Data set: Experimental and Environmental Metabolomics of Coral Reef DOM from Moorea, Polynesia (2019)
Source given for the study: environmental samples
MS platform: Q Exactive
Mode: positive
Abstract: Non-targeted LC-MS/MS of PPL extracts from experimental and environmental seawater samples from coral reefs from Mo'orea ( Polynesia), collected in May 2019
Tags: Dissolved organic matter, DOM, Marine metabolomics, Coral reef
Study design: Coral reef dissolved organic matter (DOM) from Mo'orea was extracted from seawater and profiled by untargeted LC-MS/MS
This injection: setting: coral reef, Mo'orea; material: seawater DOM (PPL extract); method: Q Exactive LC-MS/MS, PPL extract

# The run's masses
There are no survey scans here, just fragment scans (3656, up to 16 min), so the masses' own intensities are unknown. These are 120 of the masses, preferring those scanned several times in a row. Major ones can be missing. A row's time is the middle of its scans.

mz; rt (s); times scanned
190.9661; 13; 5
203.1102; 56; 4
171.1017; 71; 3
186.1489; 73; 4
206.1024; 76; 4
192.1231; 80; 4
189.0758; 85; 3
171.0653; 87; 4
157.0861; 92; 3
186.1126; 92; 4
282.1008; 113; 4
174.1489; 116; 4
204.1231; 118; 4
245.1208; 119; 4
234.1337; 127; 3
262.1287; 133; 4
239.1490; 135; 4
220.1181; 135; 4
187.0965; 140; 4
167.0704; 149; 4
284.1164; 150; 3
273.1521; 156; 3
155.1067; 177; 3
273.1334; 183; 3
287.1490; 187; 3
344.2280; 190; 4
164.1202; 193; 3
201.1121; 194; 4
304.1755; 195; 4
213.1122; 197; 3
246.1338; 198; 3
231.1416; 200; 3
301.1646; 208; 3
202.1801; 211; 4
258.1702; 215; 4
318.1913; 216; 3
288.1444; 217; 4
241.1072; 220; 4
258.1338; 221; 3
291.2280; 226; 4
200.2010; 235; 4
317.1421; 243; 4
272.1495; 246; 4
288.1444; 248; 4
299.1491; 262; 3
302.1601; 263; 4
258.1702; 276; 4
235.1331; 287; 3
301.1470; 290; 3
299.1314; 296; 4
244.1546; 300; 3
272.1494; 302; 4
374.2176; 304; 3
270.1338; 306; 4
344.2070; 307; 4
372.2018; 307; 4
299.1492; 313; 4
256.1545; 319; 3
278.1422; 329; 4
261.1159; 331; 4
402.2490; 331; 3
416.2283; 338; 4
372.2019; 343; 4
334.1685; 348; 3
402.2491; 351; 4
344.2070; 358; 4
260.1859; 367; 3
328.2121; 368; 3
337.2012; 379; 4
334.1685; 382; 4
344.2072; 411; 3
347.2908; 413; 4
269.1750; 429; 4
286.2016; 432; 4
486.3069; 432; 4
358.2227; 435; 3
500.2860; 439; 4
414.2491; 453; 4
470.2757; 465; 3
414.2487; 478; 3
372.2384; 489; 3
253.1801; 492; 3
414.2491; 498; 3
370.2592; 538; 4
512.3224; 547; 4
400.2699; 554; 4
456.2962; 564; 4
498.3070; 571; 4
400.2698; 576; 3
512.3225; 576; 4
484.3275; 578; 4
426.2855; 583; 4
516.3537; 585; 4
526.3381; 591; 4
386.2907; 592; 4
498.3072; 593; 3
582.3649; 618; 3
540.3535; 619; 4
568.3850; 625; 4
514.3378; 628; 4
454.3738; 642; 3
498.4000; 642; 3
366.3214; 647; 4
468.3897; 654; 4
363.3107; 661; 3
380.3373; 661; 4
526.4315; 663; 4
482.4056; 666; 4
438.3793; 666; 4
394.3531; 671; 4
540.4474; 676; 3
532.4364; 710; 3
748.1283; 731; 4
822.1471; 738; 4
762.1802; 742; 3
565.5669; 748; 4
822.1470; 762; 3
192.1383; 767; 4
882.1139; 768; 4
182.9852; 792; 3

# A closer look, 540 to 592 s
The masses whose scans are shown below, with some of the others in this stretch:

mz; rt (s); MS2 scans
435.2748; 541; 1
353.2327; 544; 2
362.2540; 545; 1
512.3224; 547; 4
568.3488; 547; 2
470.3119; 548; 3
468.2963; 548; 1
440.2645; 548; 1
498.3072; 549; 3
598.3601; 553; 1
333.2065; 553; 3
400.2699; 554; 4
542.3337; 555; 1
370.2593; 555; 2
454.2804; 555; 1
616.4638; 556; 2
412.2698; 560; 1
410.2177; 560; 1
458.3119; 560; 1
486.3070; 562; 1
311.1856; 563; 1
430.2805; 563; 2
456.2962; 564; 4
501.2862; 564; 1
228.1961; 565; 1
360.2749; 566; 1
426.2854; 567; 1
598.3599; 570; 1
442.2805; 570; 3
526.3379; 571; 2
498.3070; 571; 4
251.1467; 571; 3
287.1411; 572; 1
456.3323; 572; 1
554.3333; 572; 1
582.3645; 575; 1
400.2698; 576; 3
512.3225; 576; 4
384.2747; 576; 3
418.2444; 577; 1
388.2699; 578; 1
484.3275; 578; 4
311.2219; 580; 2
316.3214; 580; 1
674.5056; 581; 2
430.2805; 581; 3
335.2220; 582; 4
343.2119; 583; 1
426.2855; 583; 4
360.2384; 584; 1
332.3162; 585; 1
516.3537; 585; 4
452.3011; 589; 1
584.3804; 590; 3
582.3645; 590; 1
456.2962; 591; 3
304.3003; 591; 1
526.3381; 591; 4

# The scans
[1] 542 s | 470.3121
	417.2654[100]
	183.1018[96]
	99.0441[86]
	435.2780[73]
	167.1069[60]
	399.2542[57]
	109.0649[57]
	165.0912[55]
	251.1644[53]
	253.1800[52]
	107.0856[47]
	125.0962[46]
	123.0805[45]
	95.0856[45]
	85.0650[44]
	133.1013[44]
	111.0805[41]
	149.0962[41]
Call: Ion C25H44NO7+, likely [M+NH4]+ of C25H40O7; structure open.
Annotated peaks: 85.0650 = C5H9O+; 95.0856 = C7H11+; 99.0441 = C5H7O2+; 107.0856 = C8H11+; 109.0649 = C7H9O+; 111.0805 = C7H11O+; 183.1018 = C10H15O3+; 251.1644 = C15H23O3+; 253.1800 = C15H25O3+; 399.2542 = C25H35O4+

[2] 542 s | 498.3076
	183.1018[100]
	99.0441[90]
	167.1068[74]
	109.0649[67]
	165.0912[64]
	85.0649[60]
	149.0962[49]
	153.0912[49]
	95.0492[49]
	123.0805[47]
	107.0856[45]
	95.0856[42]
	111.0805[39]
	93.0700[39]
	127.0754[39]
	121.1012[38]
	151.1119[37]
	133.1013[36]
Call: Ion C26H44NO8+, likely [M+NH4]+ of C26H40O8; structure open.
Annotated peaks: 85.0649 = C5H9O+; 93.0700 = C7H9+; 95.0492 = C6H7O+; 95.0856 = C7H11+; 99.0441 = C5H7O2+; 107.0856 = C8H11+; 109.0649 = C7H9O+; 111.0805 = C7H11O+; 183.1018 = C10H15O3+

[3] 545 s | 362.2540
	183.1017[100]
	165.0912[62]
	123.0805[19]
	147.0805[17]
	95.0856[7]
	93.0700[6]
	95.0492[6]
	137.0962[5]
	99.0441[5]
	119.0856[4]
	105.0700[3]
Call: Ion C18H36NO6+, likely [M+NH4]+ of C18H32O6; structure open.
Annotated peaks: 93.0700 = C7H9+; 95.0492 = C6H7O+; 95.0856 = C7H11+; 99.0441 = C5H7O2+; 119.0856 = C9H11+; 147.0805 = C10H11O+; 183.1017 = C10H15O3+

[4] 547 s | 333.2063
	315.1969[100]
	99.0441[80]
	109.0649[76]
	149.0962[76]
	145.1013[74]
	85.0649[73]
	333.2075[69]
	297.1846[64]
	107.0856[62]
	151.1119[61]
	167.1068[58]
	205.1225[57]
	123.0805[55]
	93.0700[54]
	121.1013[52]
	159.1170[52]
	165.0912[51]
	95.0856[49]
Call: The ion is C20H29O4+.
Annotated peaks: 85.0649 = C5H9O+; 93.0700 = C7H9+; 95.0856 = C7H11+; 99.0441 = C5H7O2+; 107.0856 = C8H11+; 109.0649 = C7H9O+; 159.1170 = C12H15+ (C8H14O4 lost); 205.1225 = C13H17O2+ (C7H12O2 lost); 297.1846 = C20H25O2+ (2 H2O lost); 333.2075 = C20H29O4+ (precursor)

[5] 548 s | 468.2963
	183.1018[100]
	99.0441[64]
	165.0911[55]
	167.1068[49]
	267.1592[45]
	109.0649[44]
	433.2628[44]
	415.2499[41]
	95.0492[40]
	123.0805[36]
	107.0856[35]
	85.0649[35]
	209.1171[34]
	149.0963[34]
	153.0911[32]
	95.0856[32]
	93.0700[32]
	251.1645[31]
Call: Ion C25H42NO7+, likely [M+NH4]+ of C25H38O7; structure open.
Annotated peaks: 85.0649 = C5H9O+; 93.0700 = C7H9+; 95.0492 = C6H7O+; 95.0856 = C7H11+; 99.0441 = C5H7O2+; 107.0856 = C8H11+; 109.0649 = C7H9O+; 183.1018 = C10H15O3+; 209.1171 = C12H17O3+; 251.1645 = C15H23O3+; 267.1592 = C15H23O4+

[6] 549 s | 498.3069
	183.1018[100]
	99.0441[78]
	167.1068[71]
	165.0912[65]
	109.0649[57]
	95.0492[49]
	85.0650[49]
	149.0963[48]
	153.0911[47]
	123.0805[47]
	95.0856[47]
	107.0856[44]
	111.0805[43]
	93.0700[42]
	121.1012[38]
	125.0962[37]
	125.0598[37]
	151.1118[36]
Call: Ion C26H44NO8+, likely [M+NH4]+ of C26H40O8; structure open.
Annotated peaks: 85.0650 = C5H9O+; 93.0700 = C7H9+; 95.0492 = C6H7O+; 95.0856 = C7H11+; 99.0441 = C5H7O2+; 107.0856 = C8H11+; 109.0649 = C7H9O+; 111.0805 = C7H11O+; 183.1018 = C10H15O3+

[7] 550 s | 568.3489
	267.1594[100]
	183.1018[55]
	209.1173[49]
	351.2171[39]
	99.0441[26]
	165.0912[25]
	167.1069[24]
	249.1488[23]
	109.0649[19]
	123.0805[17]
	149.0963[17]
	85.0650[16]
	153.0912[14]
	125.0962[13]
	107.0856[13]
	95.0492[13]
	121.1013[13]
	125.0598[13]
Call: Ion C30H50NO9+, likely [M+NH4]+ of C30H46O9; structure open.
Annotated peaks: 85.0650 = C5H9O+; 95.0492 = C6H7O+; 99.0441 = C5H7O2+; 107.0856 = C8H11+; 109.0649 = C7H9O+; 183.1018 = C10H15O3+; 209.1173 = C12H17O3+; 249.1488 = C15H21O3+; 267.1594 = C15H23O4+; 351.2171 = C20H31O5+

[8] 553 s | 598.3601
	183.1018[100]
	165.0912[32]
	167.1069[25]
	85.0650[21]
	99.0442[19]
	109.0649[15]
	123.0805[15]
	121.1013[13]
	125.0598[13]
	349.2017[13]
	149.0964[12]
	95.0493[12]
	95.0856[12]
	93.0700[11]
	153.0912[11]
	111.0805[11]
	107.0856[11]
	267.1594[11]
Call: Ion formula probably C26H57NNaO10S+. Another ion of the same compound would help confirm this.
Annotated peaks: 85.0650 = C5H9O+; 93.0700 = C7H9+; 95.0493 = C6H7O+; 95.0856 = C7H11+; 99.0442 = C5H7O2+; 107.0856 = C8H11+; 109.0649 = C7H9O+; 111.0805 = C7H11O+; 183.1018 = C10H15O3+; 267.1594 = C15H23O4+

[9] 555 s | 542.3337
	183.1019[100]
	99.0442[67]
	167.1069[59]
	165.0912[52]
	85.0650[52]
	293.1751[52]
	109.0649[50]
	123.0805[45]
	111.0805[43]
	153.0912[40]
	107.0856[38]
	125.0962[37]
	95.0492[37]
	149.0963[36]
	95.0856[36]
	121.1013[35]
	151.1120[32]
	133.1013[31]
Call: Tentative formulas, best first: C28H48NO9+ 0.41. By mass alone: 111.0805 C7H11O+, 109.0649 C7H9O+, 107.0856 C8H11+, 99.0442 C5H7O2+, 95.0856 C7H11+, 95.0492 C6H7O+, 85.0650 C5H9O+.

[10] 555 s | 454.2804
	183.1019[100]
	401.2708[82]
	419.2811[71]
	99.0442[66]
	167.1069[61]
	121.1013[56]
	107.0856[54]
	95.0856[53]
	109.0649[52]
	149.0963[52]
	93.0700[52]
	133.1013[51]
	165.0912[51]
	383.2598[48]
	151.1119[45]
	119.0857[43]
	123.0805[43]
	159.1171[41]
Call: Ion C24H40NO7+, likely [M+NH4]+ of C24H36O7; structure open.
Annotated peaks: 93.0700 = C7H9+; 95.0856 = C7H11+; 99.0442 = C5H7O2+; 107.0856 = C8H11+; 109.0649 = C7H9O+; 119.0857 = C9H11+; 159.1171 = C12H15+; 183.1019 = C10H15O3+

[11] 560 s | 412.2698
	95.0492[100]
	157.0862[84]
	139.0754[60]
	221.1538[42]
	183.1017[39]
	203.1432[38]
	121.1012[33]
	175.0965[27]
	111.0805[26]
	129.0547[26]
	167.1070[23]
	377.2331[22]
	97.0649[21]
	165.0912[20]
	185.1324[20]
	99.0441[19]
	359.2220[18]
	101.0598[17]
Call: Ion C22H38NO6+, likely [M+NH4]+ of C22H34O6; structure open.
Annotated peaks: 95.0492 = C6H7O+; 97.0649 = C6H9O+; 99.0441 = C5H7O2+; 101.0598 = C5H9O2+; 111.0805 = C7H11O+; 129.0547 = C6H9O3+; 157.0862 = C8H13O3+; 175.0965 = C8H15O4+; 183.1017 = C10H15O3+; 185.1324 = C14H17+; 203.1432 = C14H19O+; 221.1538 = C14H21O2+ (C8H17NO4 lost); 359.2220 = C22H31O4+ (2 H2O + NH3 lost); 377.2331 = C22H33O5+ (H2O + NH3 lost)

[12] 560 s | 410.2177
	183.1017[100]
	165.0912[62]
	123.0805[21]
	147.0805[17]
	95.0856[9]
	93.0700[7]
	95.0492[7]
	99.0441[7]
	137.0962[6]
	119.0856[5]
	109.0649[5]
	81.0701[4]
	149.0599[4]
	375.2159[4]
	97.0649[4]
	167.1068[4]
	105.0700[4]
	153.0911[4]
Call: Ion C21H32NO7+, likely [M+NH4]+ of C21H28O7; structure open.
Annotated peaks: 81.0701 = C6H9+; 93.0700 = C7H9+; 95.0492 = C6H7O+; 95.0856 = C7H11+; 99.0441 = C5H7O2+; 109.0649 = C7H9O+; 119.0856 = C9H11+; 147.0805 = C10H11O+; 149.0599 = C9H9O2+; 183.1017 = C10H15O3+

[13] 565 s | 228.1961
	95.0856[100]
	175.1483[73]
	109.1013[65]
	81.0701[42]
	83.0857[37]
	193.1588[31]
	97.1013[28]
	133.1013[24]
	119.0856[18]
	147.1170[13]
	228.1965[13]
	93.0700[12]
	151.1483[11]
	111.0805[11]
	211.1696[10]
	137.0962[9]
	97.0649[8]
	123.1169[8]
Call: The ion is C13H26NO2+.
Annotated peaks: 81.0701 = C6H9+ (C7H17NO2 lost); 83.0857 = C6H11+ (C7H15NO2 lost); 93.0700 = C7H9+; 95.0856 = C7H11+ (C6H15NO2 lost); 97.0649 = C6H9O+ (C7H17NO lost); 97.1013 = C7H13+ (C6H13NO2 lost); 109.1013 = C8H13+ (C5H13NO2 lost); 111.0805 = C7H11O+ (C6H15NO lost); 119.0856 = C9H11+; 123.1169 = C9H15+ (C4H11NO2 lost); 147.1170 = C11H15+; 151.1483 = C11H19+ (C2H7NO2 lost); 175.1483 = C13H19+ (2 H2O + NH3 lost); 193.1588 = C13H21O+ (H2O + NH3 lost); 211.1696 = C13H23O2+ (NH3 lost); 228.1965 = C13H26NO2+ (precursor)

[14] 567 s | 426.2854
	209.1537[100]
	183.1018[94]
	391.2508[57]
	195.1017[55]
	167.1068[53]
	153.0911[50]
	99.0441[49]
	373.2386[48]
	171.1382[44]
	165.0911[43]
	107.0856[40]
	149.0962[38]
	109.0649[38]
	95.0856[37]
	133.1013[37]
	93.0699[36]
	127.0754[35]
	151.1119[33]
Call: Ion C23H40NO6+, likely [M+NH4]+ of C23H36O6; structure open.
Annotated peaks: 93.0699 = C7H9+; 95.0856 = C7H11+; 99.0441 = C5H7O2+; 107.0856 = C8H11+; 109.0649 = C7H9O+; 171.1382 = C10H19O2+; 183.1018 = C10H15O3+; 195.1017 = C11H15O3+; 209.1537 = C13H21O2+; 373.2386 = C23H33O4+ (2 H2O + NH3 lost)

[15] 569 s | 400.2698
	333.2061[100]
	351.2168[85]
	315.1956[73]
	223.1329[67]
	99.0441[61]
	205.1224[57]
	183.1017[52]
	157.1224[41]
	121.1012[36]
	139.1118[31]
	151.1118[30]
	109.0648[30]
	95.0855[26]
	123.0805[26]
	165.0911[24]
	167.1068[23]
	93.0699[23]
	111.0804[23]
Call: The ion is C21H38NO6+.
Annotated peaks: 93.0699 = C7H9+; 95.0855 = C7H11+; 99.0441 = C5H7O2+; 109.0648 = C7H9O+; 111.0804 = C7H11O+; 139.1118 = C9H15O+; 157.1224 = C9H17O2+; 183.1017 = C10H15O3+; 205.1224 = C13H17O2+; 223.1329 = C13H19O3+ (C8H19NO3 lost); 315.1956 = C20H27O3+; 333.2061 = C20H29O4+; 351.2168 = C20H31O5+

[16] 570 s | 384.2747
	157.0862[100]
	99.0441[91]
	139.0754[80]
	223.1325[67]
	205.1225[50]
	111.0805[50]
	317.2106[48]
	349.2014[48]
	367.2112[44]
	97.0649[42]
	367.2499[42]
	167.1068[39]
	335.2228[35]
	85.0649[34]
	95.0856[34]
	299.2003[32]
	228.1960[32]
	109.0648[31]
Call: The ion is C21H38NO5+.
Annotated peaks: 85.0649 = C5H9O+; 95.0856 = C7H11+; 97.0649 = C6H9O+; 99.0441 = C5H7O2+; 109.0648 = C7H9O+; 111.0805 = C7H11O+; 157.0862 = C8H13O3+; 205.1225 = C13H17O2+; 223.1325 = C13H19O3+ (C8H19NO2 lost); 228.1960 = C13H26NO2+ (C8H12O3 lost); 299.2003 = C20H27O2+; 317.2106 = C20H29O3+; 335.2228 = C20H31O4+

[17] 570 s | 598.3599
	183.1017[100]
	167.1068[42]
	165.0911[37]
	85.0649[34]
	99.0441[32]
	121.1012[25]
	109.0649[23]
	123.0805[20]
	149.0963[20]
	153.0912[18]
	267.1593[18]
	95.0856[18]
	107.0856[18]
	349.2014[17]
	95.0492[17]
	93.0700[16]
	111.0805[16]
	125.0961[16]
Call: Ion formula probably C26H57NNaO10S+. Another ion of the same compound would help confirm this.
Annotated peaks: 85.0649 = C5H9O+; 93.0700 = C7H9+; 95.0492 = C6H7O+; 95.0856 = C7H11+; 99.0441 = C5H7O2+; 107.0856 = C8H11+; 109.0649 = C7H9O+; 111.0805 = C7H11O+; 183.1017 = C10H15O3+; 267.1593 = C15H23O4+

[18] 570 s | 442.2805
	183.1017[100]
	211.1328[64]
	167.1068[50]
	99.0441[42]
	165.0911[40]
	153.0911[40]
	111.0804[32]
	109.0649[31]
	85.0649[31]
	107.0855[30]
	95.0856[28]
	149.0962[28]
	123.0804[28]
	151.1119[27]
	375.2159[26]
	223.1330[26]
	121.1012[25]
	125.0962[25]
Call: Ion C23H40NO7+, likely [M+NH4]+ of C23H36O7; structure open.
Annotated peaks: 85.0649 = C5H9O+; 95.0856 = C7H11+; 99.0441 = C5H7O2+; 107.0855 = C8H11+; 109.0649 = C7H9O+; 111.0804 = C7H11O+; 183.1017 = C10H15O3+; 211.1328 = C12H19O3+; 223.1330 = C13H19O3+; 375.2159 = C22H31O5+

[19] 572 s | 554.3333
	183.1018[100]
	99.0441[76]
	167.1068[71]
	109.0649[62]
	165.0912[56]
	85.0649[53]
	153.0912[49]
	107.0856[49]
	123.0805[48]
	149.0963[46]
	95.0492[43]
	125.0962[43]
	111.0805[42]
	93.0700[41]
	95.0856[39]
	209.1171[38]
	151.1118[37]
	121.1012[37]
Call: Ion C29H48NO9+, likely [M+NH4]+ of C29H44O9; structure open.
Annotated peaks: 85.0649 = C5H9O+; 93.0700 = C7H9+; 95.0492 = C6H7O+; 95.0856 = C7H11+; 99.0441 = C5H7O2+; 107.0856 = C8H11+; 109.0649 = C7H9O+; 111.0805 = C7H11O+; 183.1018 = C10H15O3+; 209.1171 = C12H17O3+

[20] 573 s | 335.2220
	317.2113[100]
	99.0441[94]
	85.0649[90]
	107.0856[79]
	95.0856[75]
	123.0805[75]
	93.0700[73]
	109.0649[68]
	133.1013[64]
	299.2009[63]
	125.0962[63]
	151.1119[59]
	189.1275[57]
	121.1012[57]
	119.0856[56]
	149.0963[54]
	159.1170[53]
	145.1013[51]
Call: The ion is C20H31O4+.
Annotated peaks: 85.0649 = C5H9O+; 93.0700 = C7H9+; 95.0856 = C7H11+; 99.0441 = C5H7O2+; 107.0856 = C8H11+; 109.0649 = C7H9O+; 119.0856 = C9H11+; 159.1170 = C12H15+ (C8H16O4 lost); 189.1275 = C13H17O+ (C7H14O3 lost); 299.2009 = C20H27O2+ (2 H2O lost); 317.2113 = C20H29O3+ (H2O lost)

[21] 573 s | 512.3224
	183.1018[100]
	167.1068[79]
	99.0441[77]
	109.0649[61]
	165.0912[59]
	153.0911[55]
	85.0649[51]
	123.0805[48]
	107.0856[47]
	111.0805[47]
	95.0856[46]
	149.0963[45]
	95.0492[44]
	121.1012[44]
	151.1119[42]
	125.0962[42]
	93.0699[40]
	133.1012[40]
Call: Ion C27H46NO8+, likely [M+NH4]+ of C27H42O8; structure open.
Annotated peaks: 85.0649 = C5H9O+; 93.0699 = C7H9+; 95.0492 = C6H7O+; 95.0856 = C7H11+; 99.0441 = C5H7O2+; 107.0856 = C8H11+; 109.0649 = C7H9O+; 111.0805 = C7H11O+; 183.1018 = C10H15O3+

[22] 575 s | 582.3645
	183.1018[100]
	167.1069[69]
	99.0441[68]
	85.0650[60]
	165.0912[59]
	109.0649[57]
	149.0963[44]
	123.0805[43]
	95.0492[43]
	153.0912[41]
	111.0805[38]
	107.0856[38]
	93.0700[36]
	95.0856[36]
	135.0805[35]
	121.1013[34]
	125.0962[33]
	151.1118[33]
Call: Tentative formulas, best first: C31H52NO9+ 0.84. Under C31H52NO9+: peaks explained: 183.1018 C10H15O3+, 111.0805 C7H11O+, 109.0649 C7H9O+, 107.0856 C8H11+, 99.0441 C5H7O2+, 95.0856 C7H11+, 95.0492 C6H7O+, 93.0700 C7H9+, 85.0650 C5H9O+.

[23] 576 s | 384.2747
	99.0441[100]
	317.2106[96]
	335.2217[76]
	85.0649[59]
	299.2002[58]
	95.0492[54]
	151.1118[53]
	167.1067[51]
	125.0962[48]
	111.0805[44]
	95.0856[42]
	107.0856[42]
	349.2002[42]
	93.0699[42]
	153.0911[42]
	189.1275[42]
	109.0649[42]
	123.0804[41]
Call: Ion C21H38NO5+, likely [M+NH4]+ of C21H34O5; structure open.
Annotated peaks: 85.0649 = C5H9O+; 93.0699 = C7H9+; 95.0492 = C6H7O+; 95.0856 = C7H11+; 99.0441 = C5H7O2+; 107.0856 = C8H11+; 109.0649 = C7H9O+; 111.0805 = C7H11O+; 189.1275 = C13H17O+; 299.2002 = C20H27O2+; 317.2106 = C20H29O3+; 335.2217 = C20H31O4+

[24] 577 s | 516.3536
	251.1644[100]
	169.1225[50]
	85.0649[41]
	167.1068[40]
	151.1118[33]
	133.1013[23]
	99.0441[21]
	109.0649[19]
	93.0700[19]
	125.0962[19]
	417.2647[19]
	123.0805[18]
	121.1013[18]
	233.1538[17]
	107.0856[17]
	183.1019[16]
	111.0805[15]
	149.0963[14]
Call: Ion C27H50NO8+, likely [M+NH4]+ of C27H46O8; structure open.
Annotated peaks: 85.0649 = C5H9O+; 93.0700 = C7H9+; 99.0441 = C5H7O2+; 107.0856 = C8H11+; 109.0649 = C7H9O+; 111.0805 = C7H11O+; 169.1225 = C10H17O2+; 183.1019 = C10H15O3+; 233.1538 = C15H21O2+; 251.1644 = C15H23O3+; 417.2647 = C25H37O5+

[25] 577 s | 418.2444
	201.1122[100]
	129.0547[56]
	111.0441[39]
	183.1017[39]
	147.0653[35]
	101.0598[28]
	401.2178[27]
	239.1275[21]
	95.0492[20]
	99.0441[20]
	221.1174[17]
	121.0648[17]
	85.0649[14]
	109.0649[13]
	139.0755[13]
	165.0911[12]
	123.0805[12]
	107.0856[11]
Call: The ion is C20H36NO8+.
Annotated peaks: 85.0649 = C5H9O+; 95.0492 = C6H7O+; 99.0441 = C5H7O2+; 101.0598 = C5H9O2+; 107.0856 = C8H11+; 109.0649 = C7H9O+; 111.0441 = C6H7O2+; 129.0547 = C6H9O3+; 147.0653 = C6H11O4+; 183.1017 = C10H15O3+; 201.1122 = C10H17O4+; 221.1174 = C13H17O3+; 239.1275 = C13H19O4+ (C7H17NO4 lost); 401.2178 = C20H33O8+ (NH3 lost)

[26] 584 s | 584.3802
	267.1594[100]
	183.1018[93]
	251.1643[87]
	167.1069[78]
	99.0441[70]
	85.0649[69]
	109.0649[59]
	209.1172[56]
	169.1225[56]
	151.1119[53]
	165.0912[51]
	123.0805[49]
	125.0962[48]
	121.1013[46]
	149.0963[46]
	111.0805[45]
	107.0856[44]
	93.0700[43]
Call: Ion formula probably C31H54NO9+.
Annotated peaks: 85.0649 = C5H9O+; 93.0700 = C7H9+; 99.0441 = C5H7O2+; 107.0856 = C8H11+; 109.0649 = C7H9O+; 111.0805 = C7H11O+; 169.1225 = C10H17O2+; 183.1018 = C10H15O3+; 209.1172 = C12H17O3+; 251.1643 = C15H23O3+; 267.1594 = C15H23O4+

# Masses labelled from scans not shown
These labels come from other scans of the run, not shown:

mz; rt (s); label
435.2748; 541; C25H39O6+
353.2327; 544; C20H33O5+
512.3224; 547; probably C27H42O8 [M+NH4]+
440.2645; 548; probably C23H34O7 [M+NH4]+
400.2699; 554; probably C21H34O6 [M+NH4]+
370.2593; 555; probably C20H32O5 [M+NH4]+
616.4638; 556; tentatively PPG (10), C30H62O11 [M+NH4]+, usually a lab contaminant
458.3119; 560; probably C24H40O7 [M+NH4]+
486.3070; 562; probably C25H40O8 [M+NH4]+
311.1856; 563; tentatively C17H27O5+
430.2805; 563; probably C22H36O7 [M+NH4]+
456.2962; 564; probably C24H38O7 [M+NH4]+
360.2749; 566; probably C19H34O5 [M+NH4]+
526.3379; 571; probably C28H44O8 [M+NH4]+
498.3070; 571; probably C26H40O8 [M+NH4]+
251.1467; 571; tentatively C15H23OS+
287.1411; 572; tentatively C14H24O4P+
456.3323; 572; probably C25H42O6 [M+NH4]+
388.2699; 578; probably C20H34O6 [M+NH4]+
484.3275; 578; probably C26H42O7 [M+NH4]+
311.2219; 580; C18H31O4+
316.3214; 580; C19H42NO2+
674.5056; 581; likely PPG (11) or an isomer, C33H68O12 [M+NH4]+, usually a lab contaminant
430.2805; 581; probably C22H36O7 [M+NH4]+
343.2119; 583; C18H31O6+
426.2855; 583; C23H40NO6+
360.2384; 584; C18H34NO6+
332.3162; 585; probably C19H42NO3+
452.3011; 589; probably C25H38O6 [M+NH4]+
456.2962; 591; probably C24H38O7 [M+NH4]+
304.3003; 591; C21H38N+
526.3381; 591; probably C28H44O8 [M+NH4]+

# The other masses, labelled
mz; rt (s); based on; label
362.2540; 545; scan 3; probably C18H32O6 [M+NH4]+
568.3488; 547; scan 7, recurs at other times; probably C30H46O9 [M+NH4]+ (perhaps background, or a peak's tail)
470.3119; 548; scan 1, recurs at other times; probably C25H40O7 [M+NH4]+ (perhaps background, or a peak's tail)
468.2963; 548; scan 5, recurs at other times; probably C25H38O7 [M+NH4]+ (perhaps background, or a peak's tail)
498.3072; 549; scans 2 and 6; probably C26H40O8 [M+NH4]+
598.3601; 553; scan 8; tentatively C26H57NNaO10S+
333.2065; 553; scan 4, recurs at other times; C20H29O4+ (perhaps background, or a peak's tail)
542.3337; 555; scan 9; unknown
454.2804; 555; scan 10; probably C24H36O7 [M+NH4]+
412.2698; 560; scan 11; probably C22H34O6 [M+NH4]+
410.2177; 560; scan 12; probably C21H28O7 [M+NH4]+
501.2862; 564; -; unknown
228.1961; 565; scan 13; C13H26NO2+
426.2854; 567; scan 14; probably C23H36O6 [M+NH4]+
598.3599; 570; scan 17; tentatively C26H57NNaO10S+
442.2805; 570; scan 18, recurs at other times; probably C23H36O7 [M+NH4]+ (perhaps background, or a peak's tail)
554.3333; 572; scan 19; probably C29H44O9 [M+NH4]+
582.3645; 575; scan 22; unknown
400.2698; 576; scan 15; C21H38NO6+
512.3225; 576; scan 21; probably C27H42O8 [M+NH4]+
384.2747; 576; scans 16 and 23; probably C21H34O5 [M+NH4]+
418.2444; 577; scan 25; C20H36NO8+
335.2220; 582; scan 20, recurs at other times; C20H31O4+ (perhaps background, or a peak's tail)
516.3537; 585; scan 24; probably C27H46O8 [M+NH4]+
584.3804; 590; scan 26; tentatively C31H54NO9+
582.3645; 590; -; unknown